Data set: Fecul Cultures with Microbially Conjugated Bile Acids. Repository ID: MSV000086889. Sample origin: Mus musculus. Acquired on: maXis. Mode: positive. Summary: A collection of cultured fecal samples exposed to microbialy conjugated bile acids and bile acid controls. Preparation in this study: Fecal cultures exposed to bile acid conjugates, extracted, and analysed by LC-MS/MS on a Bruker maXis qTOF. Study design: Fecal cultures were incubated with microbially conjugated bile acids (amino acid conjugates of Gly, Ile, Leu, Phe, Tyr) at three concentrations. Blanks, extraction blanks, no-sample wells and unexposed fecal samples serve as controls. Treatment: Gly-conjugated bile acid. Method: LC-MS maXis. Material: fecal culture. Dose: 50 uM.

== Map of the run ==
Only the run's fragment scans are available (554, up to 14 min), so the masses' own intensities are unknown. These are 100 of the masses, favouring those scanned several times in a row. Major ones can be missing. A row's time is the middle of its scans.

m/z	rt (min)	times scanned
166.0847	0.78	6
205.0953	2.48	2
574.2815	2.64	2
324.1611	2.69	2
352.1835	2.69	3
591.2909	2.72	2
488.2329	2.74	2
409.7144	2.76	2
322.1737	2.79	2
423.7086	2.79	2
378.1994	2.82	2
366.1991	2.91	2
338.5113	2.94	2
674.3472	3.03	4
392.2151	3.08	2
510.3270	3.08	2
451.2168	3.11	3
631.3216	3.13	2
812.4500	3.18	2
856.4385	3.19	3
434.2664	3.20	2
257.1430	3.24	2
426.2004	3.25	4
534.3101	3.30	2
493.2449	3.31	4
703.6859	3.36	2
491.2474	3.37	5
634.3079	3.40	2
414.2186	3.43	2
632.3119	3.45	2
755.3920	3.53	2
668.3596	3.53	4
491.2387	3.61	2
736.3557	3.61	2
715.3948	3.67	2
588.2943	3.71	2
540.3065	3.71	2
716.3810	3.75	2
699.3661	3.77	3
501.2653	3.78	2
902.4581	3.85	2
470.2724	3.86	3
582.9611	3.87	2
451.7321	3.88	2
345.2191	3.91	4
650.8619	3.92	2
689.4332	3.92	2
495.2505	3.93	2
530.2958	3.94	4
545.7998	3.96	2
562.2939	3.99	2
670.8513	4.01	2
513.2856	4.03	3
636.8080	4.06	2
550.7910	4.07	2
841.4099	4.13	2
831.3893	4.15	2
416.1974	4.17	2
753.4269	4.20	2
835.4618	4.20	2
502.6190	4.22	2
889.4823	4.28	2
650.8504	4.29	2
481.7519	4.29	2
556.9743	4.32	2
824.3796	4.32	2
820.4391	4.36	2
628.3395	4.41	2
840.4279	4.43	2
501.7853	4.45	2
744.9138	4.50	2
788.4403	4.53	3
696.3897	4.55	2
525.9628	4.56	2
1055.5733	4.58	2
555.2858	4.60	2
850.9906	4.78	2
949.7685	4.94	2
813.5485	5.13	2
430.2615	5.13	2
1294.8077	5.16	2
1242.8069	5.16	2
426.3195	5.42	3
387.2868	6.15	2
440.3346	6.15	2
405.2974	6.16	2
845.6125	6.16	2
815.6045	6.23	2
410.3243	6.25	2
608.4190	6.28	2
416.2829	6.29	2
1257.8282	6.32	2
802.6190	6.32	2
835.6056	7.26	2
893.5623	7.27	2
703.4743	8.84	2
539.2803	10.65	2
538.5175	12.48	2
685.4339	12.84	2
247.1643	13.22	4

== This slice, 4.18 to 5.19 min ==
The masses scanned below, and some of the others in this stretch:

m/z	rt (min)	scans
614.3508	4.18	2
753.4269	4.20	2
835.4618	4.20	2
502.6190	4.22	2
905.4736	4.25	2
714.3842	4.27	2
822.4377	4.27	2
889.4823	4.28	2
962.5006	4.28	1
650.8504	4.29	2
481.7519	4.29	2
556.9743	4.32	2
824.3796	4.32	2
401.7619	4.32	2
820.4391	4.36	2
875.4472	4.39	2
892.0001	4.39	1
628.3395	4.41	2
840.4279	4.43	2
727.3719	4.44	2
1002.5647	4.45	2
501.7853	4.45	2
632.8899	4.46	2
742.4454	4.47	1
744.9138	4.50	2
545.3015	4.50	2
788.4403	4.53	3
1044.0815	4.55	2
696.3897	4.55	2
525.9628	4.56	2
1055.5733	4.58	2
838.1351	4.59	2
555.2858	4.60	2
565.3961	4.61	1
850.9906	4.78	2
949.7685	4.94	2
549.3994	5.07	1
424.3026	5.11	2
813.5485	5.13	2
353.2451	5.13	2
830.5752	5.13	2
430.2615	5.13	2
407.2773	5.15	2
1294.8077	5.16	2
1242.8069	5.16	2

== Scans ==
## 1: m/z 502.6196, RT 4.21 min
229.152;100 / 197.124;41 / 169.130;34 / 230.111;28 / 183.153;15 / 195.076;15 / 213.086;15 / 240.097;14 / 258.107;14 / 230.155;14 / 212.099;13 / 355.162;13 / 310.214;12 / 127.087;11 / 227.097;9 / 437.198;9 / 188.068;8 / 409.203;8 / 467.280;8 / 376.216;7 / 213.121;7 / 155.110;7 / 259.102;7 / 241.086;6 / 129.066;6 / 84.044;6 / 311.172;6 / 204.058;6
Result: Low-mass fragments fit 127.087 C6H11N2O+, 84.044 C4H6NO+. No formula scored well. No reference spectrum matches.

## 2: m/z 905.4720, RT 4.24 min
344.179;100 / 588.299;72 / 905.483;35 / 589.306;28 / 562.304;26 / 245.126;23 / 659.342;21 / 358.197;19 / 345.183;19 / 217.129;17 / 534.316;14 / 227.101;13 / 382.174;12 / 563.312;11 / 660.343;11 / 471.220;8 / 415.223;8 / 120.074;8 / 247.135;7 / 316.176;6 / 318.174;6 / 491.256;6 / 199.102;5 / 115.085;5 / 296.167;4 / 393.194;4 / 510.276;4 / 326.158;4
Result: [M+H]+ of C46H64N8O11; a weak lead is CC(NC(=O)C(NC(=O)C(N)Cc1ccccc1)C(C)C)C(=O)N1CCCC1C(=O)NC(Cc1ccccc1)C(=O)N1CCCC1C(=O)NC(CCC(=O)O)C(=O)NC(C(=O)O)C(C)C or something close to it. Class: Carboxylic acids and derivatives.
Assigned peaks:
318.174: C12H24N5O5+
245.126: C14H17N2O2+
115.085: C5H11N2O+

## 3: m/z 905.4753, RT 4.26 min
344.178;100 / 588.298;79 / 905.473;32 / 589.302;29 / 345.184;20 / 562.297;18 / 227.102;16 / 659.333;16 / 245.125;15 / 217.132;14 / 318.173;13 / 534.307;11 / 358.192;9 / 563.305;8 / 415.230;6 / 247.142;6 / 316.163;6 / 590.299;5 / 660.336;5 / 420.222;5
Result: [M+H]+ of C46H64N8O11; a weak lead is CC(NC(=O)C(NC(=O)C(N)Cc1ccccc1)C(C)C)C(=O)N1CCCC1C(=O)NC(Cc1ccccc1)C(=O)N1CCCC1C(=O)NC(CCC(=O)O)C(=O)NC(C(=O)O)C(C)C or something close to it. Class: Carboxylic acids and derivatives.
Assigned peaks:
905.473: precursor
318.173: C12H24N5O5+
316.163: C17H22N3O3+
247.142: C14H19N2O2+
217.132: C13H17N2O+

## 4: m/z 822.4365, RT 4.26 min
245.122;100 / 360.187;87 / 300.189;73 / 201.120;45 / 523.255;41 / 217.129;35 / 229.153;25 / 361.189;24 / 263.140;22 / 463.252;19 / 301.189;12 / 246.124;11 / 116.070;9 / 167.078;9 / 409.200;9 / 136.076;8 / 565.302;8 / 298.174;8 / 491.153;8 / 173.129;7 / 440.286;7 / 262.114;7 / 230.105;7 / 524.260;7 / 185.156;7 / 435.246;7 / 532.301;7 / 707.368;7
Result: C42H60N7O10+; most likely C42H59N7O10 as [M+H]+. No structure assigned. Class: Carboxylic acids and derivatives.
Possible structures for C42H59N7O10 [M+H]+ (probability):
CC(C)CC(NC(=O)C(N)CO)C(=O)NC(C(=O)NC(Cc1ccc(O)cc1)C(=O)N1CCCC1C(=O)NC(Cc1ccccc1)C(=O)N1CCCC1C(=O)O)C(C)C (in silico) 11%
CCC(C)C(NC(=O)C(N)CO)C(=O)NC(C(=O)NC(Cc1ccc(O)cc1)C(=O)N1CCCC1C(=O)NC(Cc1ccccc1)C(=O)N1CCCC1C(=O)O)C(C)C (in silico) 4%
none of these 85%
Assigned peaks:
491.153: C25H23N4O7+
301.189: C18H25N2O2+
263.140: C19H19O+
245.122: C9H17N4O4+
229.153: C11H21N2O3+
173.129: C13H17+
116.070: C5H10NO2+

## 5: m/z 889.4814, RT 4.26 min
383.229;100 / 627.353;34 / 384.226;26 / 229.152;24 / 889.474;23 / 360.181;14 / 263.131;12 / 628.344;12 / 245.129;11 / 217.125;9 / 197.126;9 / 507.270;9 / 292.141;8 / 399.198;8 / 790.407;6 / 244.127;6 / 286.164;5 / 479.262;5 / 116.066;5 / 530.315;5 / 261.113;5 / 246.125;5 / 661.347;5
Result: [M+H]+ of C46H64N8O10; a weak lead is CCC(C)C(NC(=O)C1CCCN1C(=O)CNC(=O)C1CCCN1C(=O)C(Cc1ccccc1)NC(=O)C1CCCN1C(=O)C(Cc1ccc(O)cc1)NC(=O)C(N)C(C)C)C(=O)O or something close to it. Class: Carboxylic acids and derivatives. This scan alone may not settle the call.
Possible structures for C46H64N8O10 [M+H]+ (probability):
CCC(C)C(NC(=O)C1CCCN1C(=O)CNC(=O)C1CCCN1C(=O)C(Cc1ccccc1)NC(=O)C1CCCN1C(=O)C(Cc1ccc(O)cc1)NC(=O)C(N)C(C)C)C(=O)O 34%
none of these 66%
Assigned peaks:
889.474: precursor
790.407: C41H56N7O9+ loss of C5H9NO
292.141: C18H18N3O+
246.125: C18H16N+
197.126: C10H17N2O2+

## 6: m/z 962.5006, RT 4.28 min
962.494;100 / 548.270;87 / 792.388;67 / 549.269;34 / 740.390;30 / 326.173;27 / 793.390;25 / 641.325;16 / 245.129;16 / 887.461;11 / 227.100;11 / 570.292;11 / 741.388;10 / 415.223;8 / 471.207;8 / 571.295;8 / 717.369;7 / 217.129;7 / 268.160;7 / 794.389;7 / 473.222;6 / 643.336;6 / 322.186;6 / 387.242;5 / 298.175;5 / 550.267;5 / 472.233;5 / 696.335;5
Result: C48H68N9O12+; most likely C48H67N9O12 as [M+H]+. No structure assigned.
Possible structures for C48H67N9O12 [M+H]+ (probability):
CC(NC(=O)C(N)C(C)C)C(=O)N1CCCC1C(=O)NC(Cc1ccccc1)C(=O)N1CCCC1C(=O)NC(CCC(=O)O)C(=O)NC(C(=O)NC(Cc1ccccc1)C(=O)NCC(=O)O)C(C)C (in silico) 14%
none of these 86%
Assigned peaks:
962.494: precursor
887.461: C46H63N8O10+ loss of C2H5NO2

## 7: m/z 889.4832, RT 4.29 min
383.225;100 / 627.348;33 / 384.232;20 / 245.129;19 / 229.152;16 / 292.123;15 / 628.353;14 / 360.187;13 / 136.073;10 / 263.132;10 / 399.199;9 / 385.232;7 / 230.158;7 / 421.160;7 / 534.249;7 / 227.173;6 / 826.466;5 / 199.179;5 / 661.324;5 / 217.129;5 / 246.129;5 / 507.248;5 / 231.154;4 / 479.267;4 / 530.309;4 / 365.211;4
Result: [M+H]+ of C46H64N8O10; a weak lead is CCC(C)C(NC(=O)C1CCCN1C(=O)CNC(=O)C1CCCN1C(=O)C(Cc1ccccc1)NC(=O)C1CCCN1C(=O)C(Cc1ccc(O)cc1)NC(=O)C(N)C(C)C)C(=O)O or something close to it. Class: Carboxylic acids and derivatives.
Possible structures for C46H64N8O10 [M+H]+ (probability):
CCC(C)C(NC(=O)C1CCCN1C(=O)CNC(=O)C1CCCN1C(=O)C(Cc1ccccc1)NC(=O)C1CCCN1C(=O)C(Cc1ccc(O)cc1)NC(=O)C(N)C(C)C)C(=O)O 38%
none of these 62%
Assigned peaks:
292.123: C9H18N5O6+
246.129: C7H16N7O3+
227.173: C12H23N2O2+
199.179: C11H23N2O+

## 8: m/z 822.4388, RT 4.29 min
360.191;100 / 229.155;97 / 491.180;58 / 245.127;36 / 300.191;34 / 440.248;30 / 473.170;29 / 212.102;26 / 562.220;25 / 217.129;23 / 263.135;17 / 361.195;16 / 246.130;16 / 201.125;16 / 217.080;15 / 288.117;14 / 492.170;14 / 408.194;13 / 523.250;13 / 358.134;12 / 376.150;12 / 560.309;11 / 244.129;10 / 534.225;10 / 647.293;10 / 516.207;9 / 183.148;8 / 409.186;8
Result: C42H60N7O10+; most likely C42H59N7O10 as [M+H]+. No structure assigned. This scan alone may not settle the call.
Possible structures for C42H59N7O10 [M+H]+ (probability):
CC(C)CC(NC(=O)C(N)CO)C(=O)NC(C(=O)NC(Cc1ccc(O)cc1)C(=O)N1CCCC1C(=O)NC(Cc1ccccc1)C(=O)N1CCCC1C(=O)O)C(C)C (in silico) 9%
CCC(C)C(NC(=O)C(N)CO)C(=O)NC(C(=O)NC(Cc1ccc(O)cc1)C(=O)N1CCCC1C(=O)NC(Cc1ccccc1)C(=O)N1CCCC1C(=O)O)C(C)C (in silico) 3%
none of these 88%
Assigned peaks:
491.180: C27H27N2O7+
263.135: C14H19N2O3+
245.127: C14H17N2O2+
212.102: C9H14N3O3+
201.125: C14H17O+
183.148: C10H19N2O+

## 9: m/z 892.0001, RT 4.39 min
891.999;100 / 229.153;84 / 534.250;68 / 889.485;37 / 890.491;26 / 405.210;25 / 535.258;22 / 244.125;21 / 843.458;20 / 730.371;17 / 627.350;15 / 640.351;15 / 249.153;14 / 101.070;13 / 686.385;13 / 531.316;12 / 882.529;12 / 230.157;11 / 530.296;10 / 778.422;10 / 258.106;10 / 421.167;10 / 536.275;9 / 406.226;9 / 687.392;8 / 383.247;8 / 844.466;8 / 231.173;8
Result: Low-mass fragments fit 101.070 C4H9N2O+. No formula scored well. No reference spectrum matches.

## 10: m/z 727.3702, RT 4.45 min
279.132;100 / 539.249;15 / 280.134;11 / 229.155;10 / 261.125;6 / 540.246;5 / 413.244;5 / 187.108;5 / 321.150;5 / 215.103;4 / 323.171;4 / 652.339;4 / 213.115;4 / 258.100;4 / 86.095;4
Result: No formula scored well. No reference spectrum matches.

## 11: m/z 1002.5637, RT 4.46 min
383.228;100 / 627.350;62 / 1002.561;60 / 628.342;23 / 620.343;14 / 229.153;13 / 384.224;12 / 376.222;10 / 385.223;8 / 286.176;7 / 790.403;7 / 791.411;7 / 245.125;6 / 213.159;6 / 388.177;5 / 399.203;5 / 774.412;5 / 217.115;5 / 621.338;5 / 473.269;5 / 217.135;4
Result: C52H76N9O11+; most likely C52H75N9O11 as [M+H]+. No structure assigned.
Assigned peaks:
1002.561: precursor
229.153: C11H21N2O3+
213.159: C11H21N2O2+

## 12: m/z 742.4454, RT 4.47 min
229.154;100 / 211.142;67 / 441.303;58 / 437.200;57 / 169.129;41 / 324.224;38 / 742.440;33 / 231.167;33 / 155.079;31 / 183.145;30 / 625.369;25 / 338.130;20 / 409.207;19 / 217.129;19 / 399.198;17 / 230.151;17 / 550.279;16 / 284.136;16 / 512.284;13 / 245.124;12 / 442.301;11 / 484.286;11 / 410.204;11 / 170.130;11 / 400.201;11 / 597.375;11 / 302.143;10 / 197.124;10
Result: [M+H]+ of C38H59N7O8; a weak lead is CCC(C)C(NC(=O)C(NC(=O)C1CCCN1C(=O)C(Cc1ccccc1)NC(=O)C1CCCN1C(=O)CN)C(C)CC)C(=O)NC(C(=O)O)C(C)C or something close to it. Class: Polypeptides.
Possible structures for C38H59N7O8 [M+H]+ (probability):
CCC(C)C(NC(=O)C(NC(=O)C1CCCN1C(=O)C(Cc1ccccc1)NC(=O)C1CCCN1C(=O)CN)C(C)CC)C(=O)NC(C(=O)O)C(C)C 29%
CCC(C)C(NC(=O)C1CCCN1C(=O)C(Cc1ccccc1)NC(=O)C1CCCN1C(=O)CN)C(=O)NC(CC(C)C)C(=O)NC(C(=O)O)C(C)C 22%
none of these 49%
Assigned peaks:
742.440: precursor
512.284: C27H38N5O5+
441.303: C22H41N4O5+
410.204: C23H28N3O4+
324.224: C17H30N3O3+
302.143: C11H20N5O5+
284.136: C16H18N3O2+
231.167: C11H23N2O3+
229.154: C11H21N2O3+
211.142: C11H19N2O2+
197.124: C5H17N4O4+

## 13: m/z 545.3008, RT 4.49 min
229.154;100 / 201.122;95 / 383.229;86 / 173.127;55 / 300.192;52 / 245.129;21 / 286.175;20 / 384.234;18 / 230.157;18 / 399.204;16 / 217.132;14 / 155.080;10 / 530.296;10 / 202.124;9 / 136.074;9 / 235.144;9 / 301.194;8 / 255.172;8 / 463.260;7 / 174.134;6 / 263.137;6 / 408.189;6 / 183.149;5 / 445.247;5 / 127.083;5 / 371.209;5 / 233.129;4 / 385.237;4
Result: Formula candidates: C30H45N2O5S+, score 0.09. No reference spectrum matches.

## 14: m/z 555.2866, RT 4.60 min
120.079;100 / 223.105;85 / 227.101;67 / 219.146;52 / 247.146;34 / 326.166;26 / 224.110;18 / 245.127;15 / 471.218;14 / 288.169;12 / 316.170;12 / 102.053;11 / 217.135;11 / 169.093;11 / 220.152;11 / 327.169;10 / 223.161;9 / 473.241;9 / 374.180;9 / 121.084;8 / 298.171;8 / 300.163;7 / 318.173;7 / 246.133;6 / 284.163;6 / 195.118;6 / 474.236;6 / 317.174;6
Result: Low-mass fragments fit 120.079 C8H10N+, 102.053 C4H8NO2+. No formula scored well. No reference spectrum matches.

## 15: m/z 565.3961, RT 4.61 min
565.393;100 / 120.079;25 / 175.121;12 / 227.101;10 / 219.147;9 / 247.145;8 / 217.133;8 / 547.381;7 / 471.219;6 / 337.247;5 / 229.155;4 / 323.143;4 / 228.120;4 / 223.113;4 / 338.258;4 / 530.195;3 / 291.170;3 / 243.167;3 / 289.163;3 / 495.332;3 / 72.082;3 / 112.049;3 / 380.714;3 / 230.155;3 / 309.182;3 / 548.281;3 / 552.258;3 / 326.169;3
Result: Neutral losses: H2O to 547.381. Low-mass fragments fit 112.049 C4H6N3O+. Formula candidates: C35H53N2O4+, score 0.14. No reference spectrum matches.

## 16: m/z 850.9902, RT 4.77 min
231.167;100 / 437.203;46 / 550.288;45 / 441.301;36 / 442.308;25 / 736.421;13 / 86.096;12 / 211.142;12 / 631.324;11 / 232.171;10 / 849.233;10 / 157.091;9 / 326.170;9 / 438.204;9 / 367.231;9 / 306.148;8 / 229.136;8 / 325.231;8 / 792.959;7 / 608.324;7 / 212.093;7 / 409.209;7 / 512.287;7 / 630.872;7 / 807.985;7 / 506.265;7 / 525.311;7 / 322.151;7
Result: Low-mass fragments fit 86.096 C5H12N+. No formula scored well. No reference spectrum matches.

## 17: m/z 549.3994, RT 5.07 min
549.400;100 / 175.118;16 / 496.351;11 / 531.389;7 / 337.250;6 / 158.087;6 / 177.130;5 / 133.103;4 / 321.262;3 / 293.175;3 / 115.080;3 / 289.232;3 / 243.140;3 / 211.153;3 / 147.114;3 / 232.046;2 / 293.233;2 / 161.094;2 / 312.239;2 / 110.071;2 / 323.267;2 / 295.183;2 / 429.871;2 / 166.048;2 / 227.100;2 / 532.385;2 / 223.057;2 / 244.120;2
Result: C30H53N4O5+; most likely C30H52N4O5 as [M+H]+. No structure assigned. Class: Steroids and steroid derivatives.
Possible structures for C30H52N4O5 [M+H]+ (probability):
Arg-UDCA, CC(CCC(=O)NC(CCCNC(=N)N)C(=O)O)C1CCC2C3C(O)CC4CC(O)CCC4(C)C3CCC12C 16%
Arg-DCA, CC(CCC(=O)NC(CCCNC(=N)N)C(=O)O)C1CCC2C3CCC4CC(O)CCC4(C)C3CC(O)C12C 11%
none of these 73%
Assigned peaks:
549.400: precursor
531.389: C30H51N4O4+ loss of H2O
496.351: C30H46N3O3+ loss of 2 H2O + NH3
323.267: C19H35N2O2+
312.239: C20H30N3+
227.100: C10H15N2O4+
223.057: C11H11O5+
211.153: C10H19N4O+
166.048: C8H8NO3+
147.114: C11H15+
110.071: C5H8N3+

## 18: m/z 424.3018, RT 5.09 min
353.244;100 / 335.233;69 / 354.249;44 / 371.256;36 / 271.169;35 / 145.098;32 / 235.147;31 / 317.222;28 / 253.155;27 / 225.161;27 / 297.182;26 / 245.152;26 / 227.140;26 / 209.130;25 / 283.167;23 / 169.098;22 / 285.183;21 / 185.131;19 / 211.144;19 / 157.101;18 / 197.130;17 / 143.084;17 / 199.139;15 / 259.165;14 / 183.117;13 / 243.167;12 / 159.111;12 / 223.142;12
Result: Tentatively 7-Ketodeoxycholic acid, CC(CCC(=O)O)C1CCC2C3C(=O)CC4CC(O)CCC4(C)C3CC(O)C12C (C24H38O5, [M+NH4]+).

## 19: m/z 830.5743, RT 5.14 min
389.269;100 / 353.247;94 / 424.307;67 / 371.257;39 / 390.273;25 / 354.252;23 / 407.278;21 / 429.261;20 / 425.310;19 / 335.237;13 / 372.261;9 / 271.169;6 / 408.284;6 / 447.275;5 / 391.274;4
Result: Appears at about the same time as scan 18, and together they fit one molecule, C24H38O5, as [M+NH4]+ there and [2M+NH4]+ here. From this scan alone: [2M+NH4]+ of C24H38O5, probably 3-alpha-7-beta-12-keto, CC(CCC(=O)O)C1CCC2C3C(O)CC4CC(O)CCC4(C)C3CC(=O)C12C. Class: Steroids and steroid derivatives. Another ion of the same compound would help confirm this.
Assigned peaks:
429.261: C26H37O5+
353.247: C17H37O7+
335.237: C17H35O6+
271.169: C18H23O2+

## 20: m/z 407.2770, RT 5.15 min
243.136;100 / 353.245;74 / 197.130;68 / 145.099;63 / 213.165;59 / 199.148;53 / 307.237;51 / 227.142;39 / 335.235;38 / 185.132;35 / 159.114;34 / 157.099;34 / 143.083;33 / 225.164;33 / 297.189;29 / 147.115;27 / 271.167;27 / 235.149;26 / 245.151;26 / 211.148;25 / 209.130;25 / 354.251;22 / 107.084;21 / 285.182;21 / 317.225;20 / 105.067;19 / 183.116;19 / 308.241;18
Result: Elutes with scan 19, and together they fit one molecule, C24H38O5, as [2M+NH4]+ there and [M+H]+ here. [M+H]+ of C24H38O5. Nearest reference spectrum 3-alpha-7-beta-12-keto, CC(CCC(=O)O)C1CCC2C3C(O)CC4CC(O)CCC4(C)C3CC(=O)C12C; the fit is partial, so an isomer is as likely. Belongs to Lipids and lipid-like molecules / Steroids and steroid derivatives.
Assigned peaks:
353.245: C24H33O2+ loss of 3 H2O
335.235: C24H31O+
317.225: C24H29+
307.237: C23H31+
245.151: C16H21O2+ loss of C8H18O3
211.148: C16H19+
209.130: C16H17+
199.148: C15H19+
197.130: C15H17+
185.132: C14H17+
183.116: C14H15+
159.114: C12H15+
157.099: C12H13+
147.115: C11H15+
145.099: C11H13+
143.083: C11H11+
107.084: C8H11+

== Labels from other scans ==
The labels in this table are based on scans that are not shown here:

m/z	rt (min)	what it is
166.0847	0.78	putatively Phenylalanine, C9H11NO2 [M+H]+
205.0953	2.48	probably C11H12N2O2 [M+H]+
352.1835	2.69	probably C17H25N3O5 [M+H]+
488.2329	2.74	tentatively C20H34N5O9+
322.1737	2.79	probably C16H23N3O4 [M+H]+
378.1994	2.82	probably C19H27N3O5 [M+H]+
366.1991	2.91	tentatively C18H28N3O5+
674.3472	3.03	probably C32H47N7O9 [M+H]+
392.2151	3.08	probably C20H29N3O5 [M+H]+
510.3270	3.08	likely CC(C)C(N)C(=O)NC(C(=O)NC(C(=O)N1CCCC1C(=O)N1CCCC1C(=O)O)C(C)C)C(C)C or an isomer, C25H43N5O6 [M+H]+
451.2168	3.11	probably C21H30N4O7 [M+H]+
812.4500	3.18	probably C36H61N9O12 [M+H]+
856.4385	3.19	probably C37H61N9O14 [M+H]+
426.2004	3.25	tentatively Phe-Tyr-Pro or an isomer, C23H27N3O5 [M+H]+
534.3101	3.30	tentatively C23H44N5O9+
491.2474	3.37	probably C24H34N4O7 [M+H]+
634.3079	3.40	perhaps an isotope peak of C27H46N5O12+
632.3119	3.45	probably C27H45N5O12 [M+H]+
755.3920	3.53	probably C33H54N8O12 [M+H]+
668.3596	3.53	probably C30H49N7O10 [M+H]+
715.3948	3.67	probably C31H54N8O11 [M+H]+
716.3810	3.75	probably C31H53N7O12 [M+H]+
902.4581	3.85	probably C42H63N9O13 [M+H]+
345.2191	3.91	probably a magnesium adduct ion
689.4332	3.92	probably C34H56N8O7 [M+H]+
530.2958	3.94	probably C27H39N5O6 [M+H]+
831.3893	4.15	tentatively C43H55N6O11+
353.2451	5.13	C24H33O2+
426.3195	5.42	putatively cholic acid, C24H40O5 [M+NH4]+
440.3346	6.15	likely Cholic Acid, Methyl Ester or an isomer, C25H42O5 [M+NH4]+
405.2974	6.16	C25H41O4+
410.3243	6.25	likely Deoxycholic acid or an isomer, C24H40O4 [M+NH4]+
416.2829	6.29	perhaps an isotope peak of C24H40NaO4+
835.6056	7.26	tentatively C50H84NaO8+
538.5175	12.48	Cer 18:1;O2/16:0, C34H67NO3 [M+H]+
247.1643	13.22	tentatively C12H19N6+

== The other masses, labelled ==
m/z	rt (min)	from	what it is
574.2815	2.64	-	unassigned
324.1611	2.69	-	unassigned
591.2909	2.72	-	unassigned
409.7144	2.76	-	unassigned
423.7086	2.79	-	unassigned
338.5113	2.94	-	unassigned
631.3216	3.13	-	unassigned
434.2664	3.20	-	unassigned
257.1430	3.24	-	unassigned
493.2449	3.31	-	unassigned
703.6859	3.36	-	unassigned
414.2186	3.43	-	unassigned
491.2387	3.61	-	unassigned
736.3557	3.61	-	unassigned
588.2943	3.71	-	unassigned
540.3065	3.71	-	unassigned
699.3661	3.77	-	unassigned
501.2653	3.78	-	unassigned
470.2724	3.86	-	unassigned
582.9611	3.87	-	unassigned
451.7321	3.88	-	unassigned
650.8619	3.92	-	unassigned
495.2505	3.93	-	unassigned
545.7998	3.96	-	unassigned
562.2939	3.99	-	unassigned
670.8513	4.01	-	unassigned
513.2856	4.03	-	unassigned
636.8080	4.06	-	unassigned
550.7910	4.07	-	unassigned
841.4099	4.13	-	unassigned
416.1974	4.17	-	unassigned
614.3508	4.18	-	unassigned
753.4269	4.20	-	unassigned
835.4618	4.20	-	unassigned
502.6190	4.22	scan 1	unassigned
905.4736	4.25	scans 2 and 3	tentatively CC(NC(=O)C(NC(=O)C(N)Cc1ccccc1)C(C)C)C(=O)N1CCCC1C(=O)NC(Cc1ccccc1)C(=O)N1CCCC1C(=O)NC(CCC(=O)O)C(=O)NC(C(=O)O)C(C)C or an isomer, C46H64N8O11 [M+H]+
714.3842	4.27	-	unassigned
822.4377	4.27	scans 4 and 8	probably C42H59N7O10 [M+H]+
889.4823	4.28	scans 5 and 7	tentatively CCC(C)C(NC(=O)C1CCCN1C(=O)CNC(=O)C1CCCN1C(=O)C(Cc1ccccc1)NC(=O)C1CCCN1C(=O)C(Cc1ccc(O)cc1)NC(=O)C(N)C(C)C)C(=O)O or an isomer, C46H64N8O10 [M+H]+
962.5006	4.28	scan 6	probably C48H67N9O12 [M+H]+
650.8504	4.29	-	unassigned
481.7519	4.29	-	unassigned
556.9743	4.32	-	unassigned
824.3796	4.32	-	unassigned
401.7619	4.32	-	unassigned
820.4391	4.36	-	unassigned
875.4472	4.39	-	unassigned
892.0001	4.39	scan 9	unassigned
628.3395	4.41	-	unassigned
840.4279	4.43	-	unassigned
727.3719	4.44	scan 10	unassigned
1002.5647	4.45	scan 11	probably C52H75N9O11 [M+H]+
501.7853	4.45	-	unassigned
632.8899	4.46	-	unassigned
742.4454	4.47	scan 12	tentatively CCC(C)C(NC(=O)C(NC(=O)C1CCCN1C(=O)C(Cc1ccccc1)NC(=O)C1CCCN1C(=O)CN)C(C)CC)C(=O)NC(C(=O)O)C(C)C or an isomer, C38H59N7O8 [M+H]+
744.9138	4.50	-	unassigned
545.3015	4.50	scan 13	unassigned
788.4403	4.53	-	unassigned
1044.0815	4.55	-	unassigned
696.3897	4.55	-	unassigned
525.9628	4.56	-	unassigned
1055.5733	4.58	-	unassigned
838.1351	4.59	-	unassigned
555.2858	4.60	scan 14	unassigned
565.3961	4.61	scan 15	unassigned
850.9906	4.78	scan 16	unassigned
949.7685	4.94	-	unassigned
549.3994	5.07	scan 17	probably C30H52N4O5 [M+H]+
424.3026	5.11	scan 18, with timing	tentatively 7-Ketodeoxycholic acid, C24H38O5 [M+NH4]+, though it may just be [M+NH4]+ of the molecule that gives 830.5752 (likely 3-alpha-7-beta-12-keto)
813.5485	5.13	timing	probably [2M+H]+ of the molecule that gives 830.5752 (likely 3-alpha-7-beta-12-keto)
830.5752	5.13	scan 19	likely 3-alpha-7-beta-12-keto, C24H38O5 [2M+NH4]+
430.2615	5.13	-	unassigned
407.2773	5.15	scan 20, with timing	probably [M+H]+ of the molecule that gives 830.5752 (likely 3-alpha-7-beta-12-keto)
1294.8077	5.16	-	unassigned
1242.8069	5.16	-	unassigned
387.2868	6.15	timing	probably [M+H-2H2O]+ of the molecule that gives 440.3346 (likely Cholic Acid, Methyl Ester or an isomer)
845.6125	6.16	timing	probably [2M+H]+ of the molecule that gives 440.3346 (likely Cholic Acid, Methyl Ester or an isomer)
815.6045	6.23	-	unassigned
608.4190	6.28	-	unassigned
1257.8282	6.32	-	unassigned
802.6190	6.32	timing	probably [2M+NH4]+ of the molecule that gives 410.3243 (likely Deoxycholic acid or an isomer)
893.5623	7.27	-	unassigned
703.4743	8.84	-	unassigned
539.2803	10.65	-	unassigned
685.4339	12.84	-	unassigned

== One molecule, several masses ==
- At 5.13 min, 3 masses probably come from one molecule, likely 3-alpha-7-beta-12-keto (C24H38O5): 830.5752 [2M+NH4]+, 407.2773 [M+H]+ and 813.5485 [2M+H]+.
- At 6.15 min, 3 masses probably come from one molecule, likely Cholic Acid, Methyl Ester or an isomer (C25H42O5): 440.3346 [M+NH4]+, 387.2868 [M+H-2H2O]+ and 845.6125 [2M+H]+.
- At 6.25 min, 2 masses probably come from one molecule, likely Deoxycholic acid or an isomer (C24H40O4): 410.3243 [M+NH4]+ and 802.6190 [2M+NH4]+.